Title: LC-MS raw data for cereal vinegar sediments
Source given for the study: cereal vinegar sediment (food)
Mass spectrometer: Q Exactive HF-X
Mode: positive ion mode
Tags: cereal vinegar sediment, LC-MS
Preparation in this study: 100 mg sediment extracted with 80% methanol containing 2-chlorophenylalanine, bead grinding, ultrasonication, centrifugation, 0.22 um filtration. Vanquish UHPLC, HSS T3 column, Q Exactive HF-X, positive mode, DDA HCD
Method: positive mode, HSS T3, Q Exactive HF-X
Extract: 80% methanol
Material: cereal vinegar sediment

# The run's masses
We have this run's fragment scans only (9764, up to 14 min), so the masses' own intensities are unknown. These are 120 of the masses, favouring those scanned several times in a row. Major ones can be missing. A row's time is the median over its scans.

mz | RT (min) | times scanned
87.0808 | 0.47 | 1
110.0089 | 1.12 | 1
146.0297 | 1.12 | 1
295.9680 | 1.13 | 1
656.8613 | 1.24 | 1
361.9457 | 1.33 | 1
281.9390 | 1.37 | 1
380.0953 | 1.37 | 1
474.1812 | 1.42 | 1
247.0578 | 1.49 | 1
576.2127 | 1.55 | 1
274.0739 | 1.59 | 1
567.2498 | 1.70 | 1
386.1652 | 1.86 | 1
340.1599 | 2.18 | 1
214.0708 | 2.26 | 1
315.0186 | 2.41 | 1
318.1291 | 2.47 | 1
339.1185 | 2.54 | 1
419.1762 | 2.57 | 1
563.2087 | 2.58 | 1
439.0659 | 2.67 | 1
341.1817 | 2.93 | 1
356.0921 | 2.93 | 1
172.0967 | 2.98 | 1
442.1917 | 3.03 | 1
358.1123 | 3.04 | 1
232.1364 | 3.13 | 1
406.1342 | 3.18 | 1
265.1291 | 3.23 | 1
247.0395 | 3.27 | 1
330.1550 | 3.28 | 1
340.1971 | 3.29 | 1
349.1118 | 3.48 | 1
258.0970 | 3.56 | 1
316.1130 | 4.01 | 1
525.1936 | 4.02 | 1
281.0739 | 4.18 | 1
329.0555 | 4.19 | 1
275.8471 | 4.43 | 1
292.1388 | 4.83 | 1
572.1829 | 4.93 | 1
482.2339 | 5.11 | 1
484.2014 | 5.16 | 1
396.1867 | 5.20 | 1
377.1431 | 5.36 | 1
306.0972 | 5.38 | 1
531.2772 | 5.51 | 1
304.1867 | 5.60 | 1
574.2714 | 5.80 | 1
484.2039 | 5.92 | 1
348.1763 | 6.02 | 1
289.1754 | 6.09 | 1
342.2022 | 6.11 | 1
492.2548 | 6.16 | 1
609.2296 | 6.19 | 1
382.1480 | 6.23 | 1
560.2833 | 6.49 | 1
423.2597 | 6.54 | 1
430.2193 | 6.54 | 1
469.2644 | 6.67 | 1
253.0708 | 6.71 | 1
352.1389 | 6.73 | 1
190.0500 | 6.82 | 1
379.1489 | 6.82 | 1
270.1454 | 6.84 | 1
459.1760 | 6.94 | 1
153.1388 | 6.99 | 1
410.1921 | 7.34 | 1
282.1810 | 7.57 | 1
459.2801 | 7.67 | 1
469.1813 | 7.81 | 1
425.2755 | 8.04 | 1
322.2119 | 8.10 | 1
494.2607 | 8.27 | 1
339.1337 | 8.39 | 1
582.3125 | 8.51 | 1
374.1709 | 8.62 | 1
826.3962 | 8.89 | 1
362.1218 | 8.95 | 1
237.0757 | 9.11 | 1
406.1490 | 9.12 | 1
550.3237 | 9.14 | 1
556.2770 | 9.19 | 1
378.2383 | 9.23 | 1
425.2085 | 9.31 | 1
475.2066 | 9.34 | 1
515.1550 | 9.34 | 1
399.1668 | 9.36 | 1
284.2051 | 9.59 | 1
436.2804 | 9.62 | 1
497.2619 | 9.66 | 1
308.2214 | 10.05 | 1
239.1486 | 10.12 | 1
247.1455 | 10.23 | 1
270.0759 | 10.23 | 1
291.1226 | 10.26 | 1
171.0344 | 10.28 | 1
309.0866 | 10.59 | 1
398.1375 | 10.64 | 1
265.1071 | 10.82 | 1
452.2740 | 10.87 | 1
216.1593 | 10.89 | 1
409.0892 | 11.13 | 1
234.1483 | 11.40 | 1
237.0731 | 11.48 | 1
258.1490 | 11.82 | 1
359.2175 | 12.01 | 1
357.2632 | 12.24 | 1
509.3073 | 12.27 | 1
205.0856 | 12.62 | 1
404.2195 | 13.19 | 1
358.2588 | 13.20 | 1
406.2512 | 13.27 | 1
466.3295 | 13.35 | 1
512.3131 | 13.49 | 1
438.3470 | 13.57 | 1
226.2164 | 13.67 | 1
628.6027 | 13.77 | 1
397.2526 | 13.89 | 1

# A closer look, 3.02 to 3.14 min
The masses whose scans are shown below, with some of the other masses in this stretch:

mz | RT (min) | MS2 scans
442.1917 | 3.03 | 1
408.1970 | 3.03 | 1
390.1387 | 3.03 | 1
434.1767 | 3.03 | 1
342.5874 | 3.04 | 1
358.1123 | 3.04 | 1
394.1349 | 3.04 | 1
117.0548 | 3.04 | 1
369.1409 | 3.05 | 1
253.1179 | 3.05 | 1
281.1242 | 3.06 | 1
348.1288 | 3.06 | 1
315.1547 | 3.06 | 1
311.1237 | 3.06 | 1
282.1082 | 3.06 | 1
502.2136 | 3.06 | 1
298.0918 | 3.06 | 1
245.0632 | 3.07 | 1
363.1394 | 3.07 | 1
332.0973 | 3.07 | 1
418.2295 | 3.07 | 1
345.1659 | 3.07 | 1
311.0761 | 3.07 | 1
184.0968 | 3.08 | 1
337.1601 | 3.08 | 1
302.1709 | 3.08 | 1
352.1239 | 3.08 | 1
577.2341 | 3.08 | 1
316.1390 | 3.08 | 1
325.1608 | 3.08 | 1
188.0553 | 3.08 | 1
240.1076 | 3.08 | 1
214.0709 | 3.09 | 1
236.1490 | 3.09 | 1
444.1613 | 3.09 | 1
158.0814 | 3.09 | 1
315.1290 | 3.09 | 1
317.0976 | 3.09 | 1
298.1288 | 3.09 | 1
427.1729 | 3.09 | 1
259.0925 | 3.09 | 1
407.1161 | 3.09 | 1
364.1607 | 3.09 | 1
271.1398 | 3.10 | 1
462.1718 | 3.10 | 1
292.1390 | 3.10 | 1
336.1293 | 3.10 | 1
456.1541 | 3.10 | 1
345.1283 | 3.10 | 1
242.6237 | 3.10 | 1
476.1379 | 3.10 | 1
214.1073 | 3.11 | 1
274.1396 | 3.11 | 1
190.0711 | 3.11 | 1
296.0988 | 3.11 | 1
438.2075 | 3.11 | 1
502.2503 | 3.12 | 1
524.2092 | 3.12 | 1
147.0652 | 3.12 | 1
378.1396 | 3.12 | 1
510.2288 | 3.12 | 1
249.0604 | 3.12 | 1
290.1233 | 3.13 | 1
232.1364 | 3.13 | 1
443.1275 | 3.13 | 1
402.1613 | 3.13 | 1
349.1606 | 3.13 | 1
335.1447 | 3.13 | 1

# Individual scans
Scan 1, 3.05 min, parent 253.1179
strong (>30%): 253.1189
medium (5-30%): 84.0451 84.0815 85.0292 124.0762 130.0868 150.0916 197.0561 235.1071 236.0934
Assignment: The ion is best explained as C12H17N2O4+.
Peaks: 84.0451: C4H6NO+; 84.0815: C5H10N+; 85.0292: C4H5O2+; 124.0762: C7H10NO+; 130.0868: C6H12NO2+; 150.0916: C9H12NO+; 197.0561: C8H9N2O4+ (loss of C4H8); 236.0934: C12H14NO4+ (loss of NH3); 253.1189: precursor

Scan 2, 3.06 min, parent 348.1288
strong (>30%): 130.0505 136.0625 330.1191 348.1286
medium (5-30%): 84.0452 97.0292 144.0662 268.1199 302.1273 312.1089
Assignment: Best ion formula, uncertain: C14H22NO9+. Another ion of the same compound would help confirm this.
Peaks: 84.0452: C4H6NO+; 97.0292: C5H5O2+; 130.0505: C5H8NO3+; 144.0662: C6H10NO3+; 268.1199: C13H18NO5+ (loss of CH4O4); 312.1089: C14H18NO7+ (loss of 2 H2O); 330.1191: C14H20NO8+ (loss of H2O); 348.1286: precursor

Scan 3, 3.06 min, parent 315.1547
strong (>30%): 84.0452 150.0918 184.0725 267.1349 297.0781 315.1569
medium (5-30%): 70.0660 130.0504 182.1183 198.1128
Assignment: Small ions: 150.0918 C9H12NO+, 130.0504 C5H8NO3+, 84.0452 C4H6NO+, 70.0660 C4H8N+.

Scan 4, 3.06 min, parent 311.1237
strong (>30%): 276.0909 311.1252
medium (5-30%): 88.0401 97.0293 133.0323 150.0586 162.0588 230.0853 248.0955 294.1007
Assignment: Small ions: 97.0293 C5H5O2+, 88.0401 C3H6NO2+.

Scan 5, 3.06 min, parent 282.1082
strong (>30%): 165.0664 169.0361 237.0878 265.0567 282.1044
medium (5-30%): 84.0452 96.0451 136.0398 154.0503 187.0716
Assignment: Neutral losses: CH3NO to 237.0878. Small ions: 154.0503 C7H8NO3+, 96.0451 C5H6NO+, 84.0452 C4H6NO+.

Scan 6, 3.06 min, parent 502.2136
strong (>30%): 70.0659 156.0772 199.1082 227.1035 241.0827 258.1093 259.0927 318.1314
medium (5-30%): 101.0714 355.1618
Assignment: Likely formula C20H31N5O10 ([M+H]+, ion C20H32N5O10+).
Peaks: 70.0659: C4H8N+; 101.0714: C4H9N2O+; 156.0772: C6H10N3O2+; 199.1082: C9H15N2O3+; 227.1035: C10H15N2O4+; 241.0827: C10H13N2O5+; 258.1093: C10H16N3O5+; 259.0927: C10H15N2O6+; 318.1314: C12H20N3O7+

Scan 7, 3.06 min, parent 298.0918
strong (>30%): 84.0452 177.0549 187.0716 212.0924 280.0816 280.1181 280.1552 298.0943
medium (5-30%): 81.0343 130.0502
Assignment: Best ion formula, uncertain: C13H16NO7+.
Peaks: 81.0343: C5H5O+; 84.0452: C4H6NO+; 130.0502: C5H8NO3+; 177.0549: C10H9O3+; 212.0924: C10H14NO4+ (loss of C3H2O3); 298.0943: precursor

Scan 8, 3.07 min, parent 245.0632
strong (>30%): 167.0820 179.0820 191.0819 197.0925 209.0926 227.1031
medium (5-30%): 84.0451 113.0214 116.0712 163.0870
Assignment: Neutral losses: C5H8O4 to 113.0214.

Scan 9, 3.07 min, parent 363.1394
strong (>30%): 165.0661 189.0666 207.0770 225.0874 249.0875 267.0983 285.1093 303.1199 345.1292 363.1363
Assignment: Likely formula C14H22N2O9 ([M+H]+, ion C14H23N2O9+). Class: Diazines.
Peaks: 165.0661: C8H9N2O2+; 189.0666: C10H9N2O2+; 225.0874: C10H13N2O4+; 249.0875: C12H13N2O4+; 267.0983: C12H15N2O5+; 285.1093: C12H17N2O6+ (loss of C2H6O3); 303.1199: C12H19N2O7+ (loss of C2H4O2)

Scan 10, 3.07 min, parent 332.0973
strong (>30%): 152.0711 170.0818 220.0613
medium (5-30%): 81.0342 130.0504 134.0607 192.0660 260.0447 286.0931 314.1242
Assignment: Composition C13H18NO9+; not identified further.
Peaks: 81.0342: C5H5O+; 130.0504: C5H8NO3+; 134.0607: C8H8NO+; 152.0711: C8H10NO2+; 170.0818: C8H12NO3+; 192.0660: C10H10NO3+; 220.0613: C11H10NO4+; 286.0931: C12H16NO7+ (loss of CH2O2)

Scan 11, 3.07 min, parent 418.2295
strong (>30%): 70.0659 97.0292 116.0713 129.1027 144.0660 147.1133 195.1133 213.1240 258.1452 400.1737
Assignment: Best ion formula, uncertain: C17H32N5O7+.
Peaks: 70.0659: C4H8N+; 97.0292: C5H5O2+; 116.0713: C5H10NO2+; 129.1027: C6H13N2O+; 144.0660: C6H10NO3+; 147.1133: C6H15N2O2+; 195.1133: C10H15N2O2+; 213.1240: C10H17N2O3+; 258.1452: C11H20N3O4+

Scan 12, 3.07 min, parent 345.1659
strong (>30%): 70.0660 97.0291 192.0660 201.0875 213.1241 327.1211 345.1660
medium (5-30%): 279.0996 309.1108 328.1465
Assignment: Best ion formula, uncertain: C15H25N2O7+. This scan alone may not settle the call.
Peaks: 70.0660: C4H8N+; 97.0291: C5H5O2+; 201.0875: C8H13N2O4+; 213.1241: C10H17N2O3+; 279.0996: C13H15N2O5+; 345.1660: precursor

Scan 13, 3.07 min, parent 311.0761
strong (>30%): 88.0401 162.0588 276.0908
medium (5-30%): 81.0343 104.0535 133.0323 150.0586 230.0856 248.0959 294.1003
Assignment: Small ions: 88.0401 C3H6NO2+, 81.0343 C5H5O+.

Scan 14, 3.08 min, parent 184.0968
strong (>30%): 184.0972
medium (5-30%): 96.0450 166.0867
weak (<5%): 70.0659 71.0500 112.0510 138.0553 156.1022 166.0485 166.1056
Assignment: Composition C9H14NO3+; not identified further.
Peaks: 70.0659: C4H8N+; 71.0500: C4H7O+; 96.0450: C5H6NO+ (loss of C4H8O2); 138.0553: C7H8NO2+ (loss of C2H6O); 156.1022: C8H14NO2+ (loss of CO); 166.0867: C9H12NO2+ (loss of H2O); 184.0972: precursor

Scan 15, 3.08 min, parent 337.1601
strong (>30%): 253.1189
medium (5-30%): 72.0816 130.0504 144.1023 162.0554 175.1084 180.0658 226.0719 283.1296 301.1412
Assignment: Likely formula C13H24N2O8 ([M+H]+, ion C13H25N2O8+). Class: Carboxylic acids and derivatives.
Peaks: 72.0816: C4H10N+; 130.0504: C5H8NO3+; 144.1023: C7H14NO2+; 162.0554: C9H8NO2+; 175.1084: C7H15N2O3+; 180.0658: C9H10NO3+; 226.0719: C10H12NO5+; 253.1189: C12H17N2O4+; 283.1296: C13H19N2O5+ (loss of 3 H2O); 301.1412: C13H21N2O6+ (loss of 2 H2O)

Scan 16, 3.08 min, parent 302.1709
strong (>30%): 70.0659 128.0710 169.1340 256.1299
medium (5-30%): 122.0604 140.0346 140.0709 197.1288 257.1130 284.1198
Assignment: Tentatively Pro-Val-Ser, CC(C)C(NC(=O)C1CCCN1)C(=O)NC(CO)C(=O)O or a related isomer (C13H23N3O5, [M+H]+).
Peaks: 70.0659: C4H8N+; 122.0604: C7H8NO+; 128.0710: C6H10NO2+; 140.0346: C6H6NO3+; 140.0709: C7H10NO2+; 169.1340: C9H17N2O+; 197.1288: C10H17N2O2+; 256.1299: C11H18N3O4+ (loss of C2H6O)
Structure candidates for C13H23N3O5 [M+H]+, most likely first: Pro-Val-Ser, CC(C)C(NC(=O)C1CCCN1)C(=O)NC(CO)C(=O)O 0.37; something else 0.63

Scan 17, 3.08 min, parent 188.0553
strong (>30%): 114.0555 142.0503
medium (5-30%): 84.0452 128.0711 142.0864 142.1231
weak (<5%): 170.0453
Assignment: Composition C7H10NO5+; not identified further. Class: Carboxylic acids and derivatives.
Peaks: 84.0452: C4H6NO+; 114.0555: C5H8NO2+ (loss of C2H2O3); 142.0503: C6H8NO3+ (loss of CH2O2); 170.0453: C7H8NO4+ (loss of H2O)

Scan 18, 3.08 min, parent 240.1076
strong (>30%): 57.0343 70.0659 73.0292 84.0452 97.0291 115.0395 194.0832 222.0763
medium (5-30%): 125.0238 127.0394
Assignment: Best ion formula, uncertain: C8H18NO7+.
Peaks: 57.0343: C3H5O+; 70.0659: C4H8N+; 73.0292: C3H5O2+; 84.0452: C4H6NO+; 97.0291: C5H5O2+; 115.0395: C5H7O3+; 125.0238: C6H5O3+; 127.0394: C6H7O3+

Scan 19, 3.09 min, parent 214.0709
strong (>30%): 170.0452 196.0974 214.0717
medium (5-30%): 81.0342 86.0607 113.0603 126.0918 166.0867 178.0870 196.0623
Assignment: Composition C9H12NO5+; not identified further.
Peaks: 81.0342: C5H5O+; 86.0607: C4H8NO+; 113.0603: C6H9O2+; 126.0918: C7H12NO+ (loss of C2O4); 170.0452: C7H8NO4+ (loss of C2H4O); 196.0623: C9H10NO4+ (loss of H2O); 214.0717: precursor

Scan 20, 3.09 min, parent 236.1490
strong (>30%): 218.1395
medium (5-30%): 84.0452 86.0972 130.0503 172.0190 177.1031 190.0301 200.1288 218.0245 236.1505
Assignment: Likely formula C10H21NO5 ([M+H]+, ion C10H22NO5+).
Peaks: 84.0452: C4H6NO+; 86.0972: C5H12N+; 200.1288: C10H18NO3+ (loss of 2 H2O); 218.1395: C10H20NO4+ (loss of H2O); 236.1505: precursor

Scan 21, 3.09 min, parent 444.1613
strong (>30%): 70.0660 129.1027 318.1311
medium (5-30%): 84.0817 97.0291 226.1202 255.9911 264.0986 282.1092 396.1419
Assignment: Ranked ion formulas (unconfirmed): C18H26N3O10+, score 0.41; C19H30N3O5S2+, score 0.09. Neutral losses: C6H10O5 to 282.1092, C6H12O6 to 264.0986. Small ions: 129.1027 C6H13N2O+, 97.0291 C5H5O2+, 84.0817 C5H10N+, 70.0660 C4H8N+.

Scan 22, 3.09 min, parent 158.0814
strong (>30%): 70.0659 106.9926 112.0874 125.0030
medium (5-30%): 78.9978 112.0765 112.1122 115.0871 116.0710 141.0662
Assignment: Best ion formula, uncertain: C7H12NO3+. This scan alone may not settle the call.

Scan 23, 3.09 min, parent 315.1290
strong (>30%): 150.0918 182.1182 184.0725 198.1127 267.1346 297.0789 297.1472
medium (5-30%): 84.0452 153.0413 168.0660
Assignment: Small ions: 168.0660 C8H10NO3+, 150.0918 C9H12NO+, 84.0452 C4H6NO+.

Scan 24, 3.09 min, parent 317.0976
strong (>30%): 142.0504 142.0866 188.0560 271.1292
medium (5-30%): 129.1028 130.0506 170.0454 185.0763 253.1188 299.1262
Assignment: Likely formula C12H16N2O8 ([M+H]+, ion C12H17N2O8+).
Peaks: 129.1028: C6H13N2O+; 130.0506: C5H8NO3+; 142.0504: C6H8NO3+; 142.0866: C7H12NO2+; 170.0454: C7H8NO4+; 188.0560: C7H10NO5+

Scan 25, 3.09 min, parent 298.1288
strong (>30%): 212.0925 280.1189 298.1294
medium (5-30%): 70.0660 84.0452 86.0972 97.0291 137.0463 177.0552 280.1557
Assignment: Best ion formula, uncertain: C14H20NO6+. Another ion of the same compound would help confirm this.
Peaks: 70.0660: C4H8N+; 84.0452: C4H6NO+; 86.0972: C5H12N+; 97.0291: C5H5O2+; 177.0552: C10H9O3+; 212.0925: C10H14NO4+ (loss of C4H6O2); 280.1189: C14H18NO5+ (loss of H2O); 298.1294: precursor

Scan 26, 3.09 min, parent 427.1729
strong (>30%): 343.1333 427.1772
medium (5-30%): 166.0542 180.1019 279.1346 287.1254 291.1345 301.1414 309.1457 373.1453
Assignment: Likely calcium adduct ion: CaC16H32N2O7Na+.

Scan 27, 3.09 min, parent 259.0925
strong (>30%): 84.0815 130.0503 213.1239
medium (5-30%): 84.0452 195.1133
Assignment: Likely formula C10H14N2O6 ([M+H]+, ion C10H15N2O6+). Class: Carboxylic acids and derivatives.
Peaks: 84.0452: C4H6NO+; 84.0815: C5H10N+; 130.0503: C5H8NO3+

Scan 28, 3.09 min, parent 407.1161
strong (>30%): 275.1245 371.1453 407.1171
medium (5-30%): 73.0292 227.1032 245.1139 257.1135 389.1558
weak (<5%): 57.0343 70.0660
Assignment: Best ion formula, uncertain: C14H24NaO12+. Another ion of the same compound would help confirm this. Much of the strong signal is not assigned to this ion.

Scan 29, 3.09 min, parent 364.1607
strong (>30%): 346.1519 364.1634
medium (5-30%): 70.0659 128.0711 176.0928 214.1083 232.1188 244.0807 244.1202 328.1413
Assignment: Composition C15H26NO9+; not identified further.
Peaks: 70.0659: C4H8N+; 128.0711: C6H10NO2+; 176.0928: C7H14NO4+; 214.1083: C10H16NO4+; 232.1188: C10H18NO5+; 328.1413: C15H22NO7+ (loss of 2 H2O); 346.1519: C15H24NO8+ (loss of H2O); 364.1634: precursor

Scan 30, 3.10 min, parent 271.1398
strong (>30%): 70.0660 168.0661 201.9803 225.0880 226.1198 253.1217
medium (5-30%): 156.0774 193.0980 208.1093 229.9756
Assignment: Neutral losses: CH3NO to 226.1198. Small ions: 168.0661 C8H10NO3+, 156.0774 C6H10N3O2+, 70.0660 C4H8N+.

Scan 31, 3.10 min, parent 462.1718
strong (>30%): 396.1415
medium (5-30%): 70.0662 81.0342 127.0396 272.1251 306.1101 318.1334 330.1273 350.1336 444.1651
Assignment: Best ion formula, uncertain: C18H28N3O11+. Another ion of the same compound would help confirm this.
Peaks: 70.0662: C4H8N+; 81.0342: C5H5O+; 127.0396: C6H7O3+; 272.1251: C11H18N3O5+; 306.1101: C16H18O6+•; 318.1334: C14H22O8+•; 350.1336: C13H22N2O9+•; 396.1415: C17H22N3O8+

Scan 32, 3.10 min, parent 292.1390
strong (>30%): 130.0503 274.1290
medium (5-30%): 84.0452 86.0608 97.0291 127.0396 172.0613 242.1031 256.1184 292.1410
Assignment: Composition C12H22NO7+; not identified further.
Peaks: 84.0452: C4H6NO+; 86.0608: C4H8NO+; 97.0291: C5H5O2+; 127.0396: C6H7O3+; 130.0503: C5H8NO3+; 172.0613: C7H10NO4+; 242.1031: C11H16NO5+; 256.1184: C12H18NO5+ (loss of 2 H2O); 274.1290: C12H20NO6+ (loss of H2O); 292.1410: precursor

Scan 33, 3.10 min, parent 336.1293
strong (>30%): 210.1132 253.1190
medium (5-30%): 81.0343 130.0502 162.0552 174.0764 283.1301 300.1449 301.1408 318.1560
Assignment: Neutral losses: C6H10O5 to 174.0764. Small ions: 130.0502 C5H8NO3+, 81.0343 C5H5O+.

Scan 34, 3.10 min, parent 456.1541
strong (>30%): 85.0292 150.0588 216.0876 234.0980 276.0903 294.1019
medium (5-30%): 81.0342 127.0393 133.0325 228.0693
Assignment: Neutral losses: C6H10O5 to 294.1019. Small ions: 127.0393 C6H7O3+, 85.0292 C4H5O2+, 81.0342 C5H5O+.

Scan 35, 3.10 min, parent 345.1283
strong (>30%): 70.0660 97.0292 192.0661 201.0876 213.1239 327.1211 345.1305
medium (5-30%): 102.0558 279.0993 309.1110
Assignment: Best ion formula, uncertain: C14H21N2O8+. Another ion of the same compound would help confirm this.
Peaks: 70.0660: C4H8N+; 97.0292: C5H5O2+; 102.0558: C4H8NO2+; 192.0661: C10H10NO3+; 201.0876: C8H13N2O4+; 213.1239: C10H17N2O3+; 279.0993: C13H15N2O5+; 327.1211: C14H19N2O7+ (loss of H2O); 345.1305: precursor

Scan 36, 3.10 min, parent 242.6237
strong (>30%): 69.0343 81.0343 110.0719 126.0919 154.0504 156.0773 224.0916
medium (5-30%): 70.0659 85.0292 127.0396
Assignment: No confident match or formula.

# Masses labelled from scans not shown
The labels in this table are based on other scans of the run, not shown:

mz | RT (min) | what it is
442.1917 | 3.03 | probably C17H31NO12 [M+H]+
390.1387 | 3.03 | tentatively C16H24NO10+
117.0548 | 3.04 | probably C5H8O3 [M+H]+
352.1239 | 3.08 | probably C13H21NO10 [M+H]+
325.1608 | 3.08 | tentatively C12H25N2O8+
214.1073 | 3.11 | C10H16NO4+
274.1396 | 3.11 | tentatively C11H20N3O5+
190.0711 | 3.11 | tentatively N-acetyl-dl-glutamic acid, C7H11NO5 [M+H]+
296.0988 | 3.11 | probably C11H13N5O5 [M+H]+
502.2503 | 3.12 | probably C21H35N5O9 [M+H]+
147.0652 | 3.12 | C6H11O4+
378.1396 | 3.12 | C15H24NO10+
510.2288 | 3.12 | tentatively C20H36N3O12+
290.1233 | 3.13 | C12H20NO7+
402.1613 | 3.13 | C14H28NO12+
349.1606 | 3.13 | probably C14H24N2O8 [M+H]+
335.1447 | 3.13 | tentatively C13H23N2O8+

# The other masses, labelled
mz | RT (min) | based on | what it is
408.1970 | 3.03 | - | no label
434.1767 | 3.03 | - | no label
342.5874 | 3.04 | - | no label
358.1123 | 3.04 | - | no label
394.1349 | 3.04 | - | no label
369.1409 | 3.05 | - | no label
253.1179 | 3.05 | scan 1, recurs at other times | C12H17N2O4+ (perhaps background, or a peak's tail)
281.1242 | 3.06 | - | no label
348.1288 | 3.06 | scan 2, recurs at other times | tentatively C14H22NO9+ (perhaps background, or a peak's tail)
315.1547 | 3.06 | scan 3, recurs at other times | no label (perhaps background, or a peak's tail)
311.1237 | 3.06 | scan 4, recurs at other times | no label (perhaps background, or a peak's tail)
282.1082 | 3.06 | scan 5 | no label
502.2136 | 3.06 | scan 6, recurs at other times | probably C20H31N5O10 [M+H]+ (perhaps background, or a peak's tail)
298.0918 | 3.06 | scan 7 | tentatively C13H16NO7+
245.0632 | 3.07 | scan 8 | no label
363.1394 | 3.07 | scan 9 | probably C14H22N2O9 [M+H]+
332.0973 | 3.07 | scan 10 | C13H18NO9+
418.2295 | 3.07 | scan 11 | tentatively C17H32N5O7+
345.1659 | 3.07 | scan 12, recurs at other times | tentatively C15H25N2O7+ (perhaps background, or a peak's tail)
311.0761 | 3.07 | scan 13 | no label
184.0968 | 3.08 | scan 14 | C9H14NO3+
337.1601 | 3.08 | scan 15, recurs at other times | probably C13H24N2O8 [M+H]+ (perhaps background, or a peak's tail)
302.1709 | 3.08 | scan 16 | tentatively Pro-Val-Ser or an isomer, C13H23N3O5 [M+H]+
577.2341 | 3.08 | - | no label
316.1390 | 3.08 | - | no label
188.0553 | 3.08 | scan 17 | C7H10NO5+
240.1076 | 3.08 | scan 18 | tentatively C8H18NO7+
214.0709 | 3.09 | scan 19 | C9H12NO5+
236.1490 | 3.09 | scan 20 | probably C10H21NO5 [M+H]+
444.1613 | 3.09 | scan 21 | no label
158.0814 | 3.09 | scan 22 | tentatively C7H12NO3+
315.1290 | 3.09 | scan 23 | no label
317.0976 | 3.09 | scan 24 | probably C12H16N2O8 [M+H]+
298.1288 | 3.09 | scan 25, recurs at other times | tentatively C14H20NO6+ (perhaps background, or a peak's tail)
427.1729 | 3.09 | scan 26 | probably a calcium adduct ion
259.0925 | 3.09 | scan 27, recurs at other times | probably C10H14N2O6 [M+H]+ (perhaps background, or a peak's tail)
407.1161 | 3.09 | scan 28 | tentatively C14H24NaO12+ (the spectrum may be mixed)
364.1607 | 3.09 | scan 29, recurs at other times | C15H26NO9+ (perhaps background, or a peak's tail)
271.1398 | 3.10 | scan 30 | no label
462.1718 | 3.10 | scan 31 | tentatively C18H28N3O11+
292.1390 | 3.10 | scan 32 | C12H22NO7+
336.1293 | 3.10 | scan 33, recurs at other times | no label (perhaps background, or a peak's tail)
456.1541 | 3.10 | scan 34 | no label
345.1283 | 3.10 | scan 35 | tentatively C14H21N2O8+
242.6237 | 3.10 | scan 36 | no label
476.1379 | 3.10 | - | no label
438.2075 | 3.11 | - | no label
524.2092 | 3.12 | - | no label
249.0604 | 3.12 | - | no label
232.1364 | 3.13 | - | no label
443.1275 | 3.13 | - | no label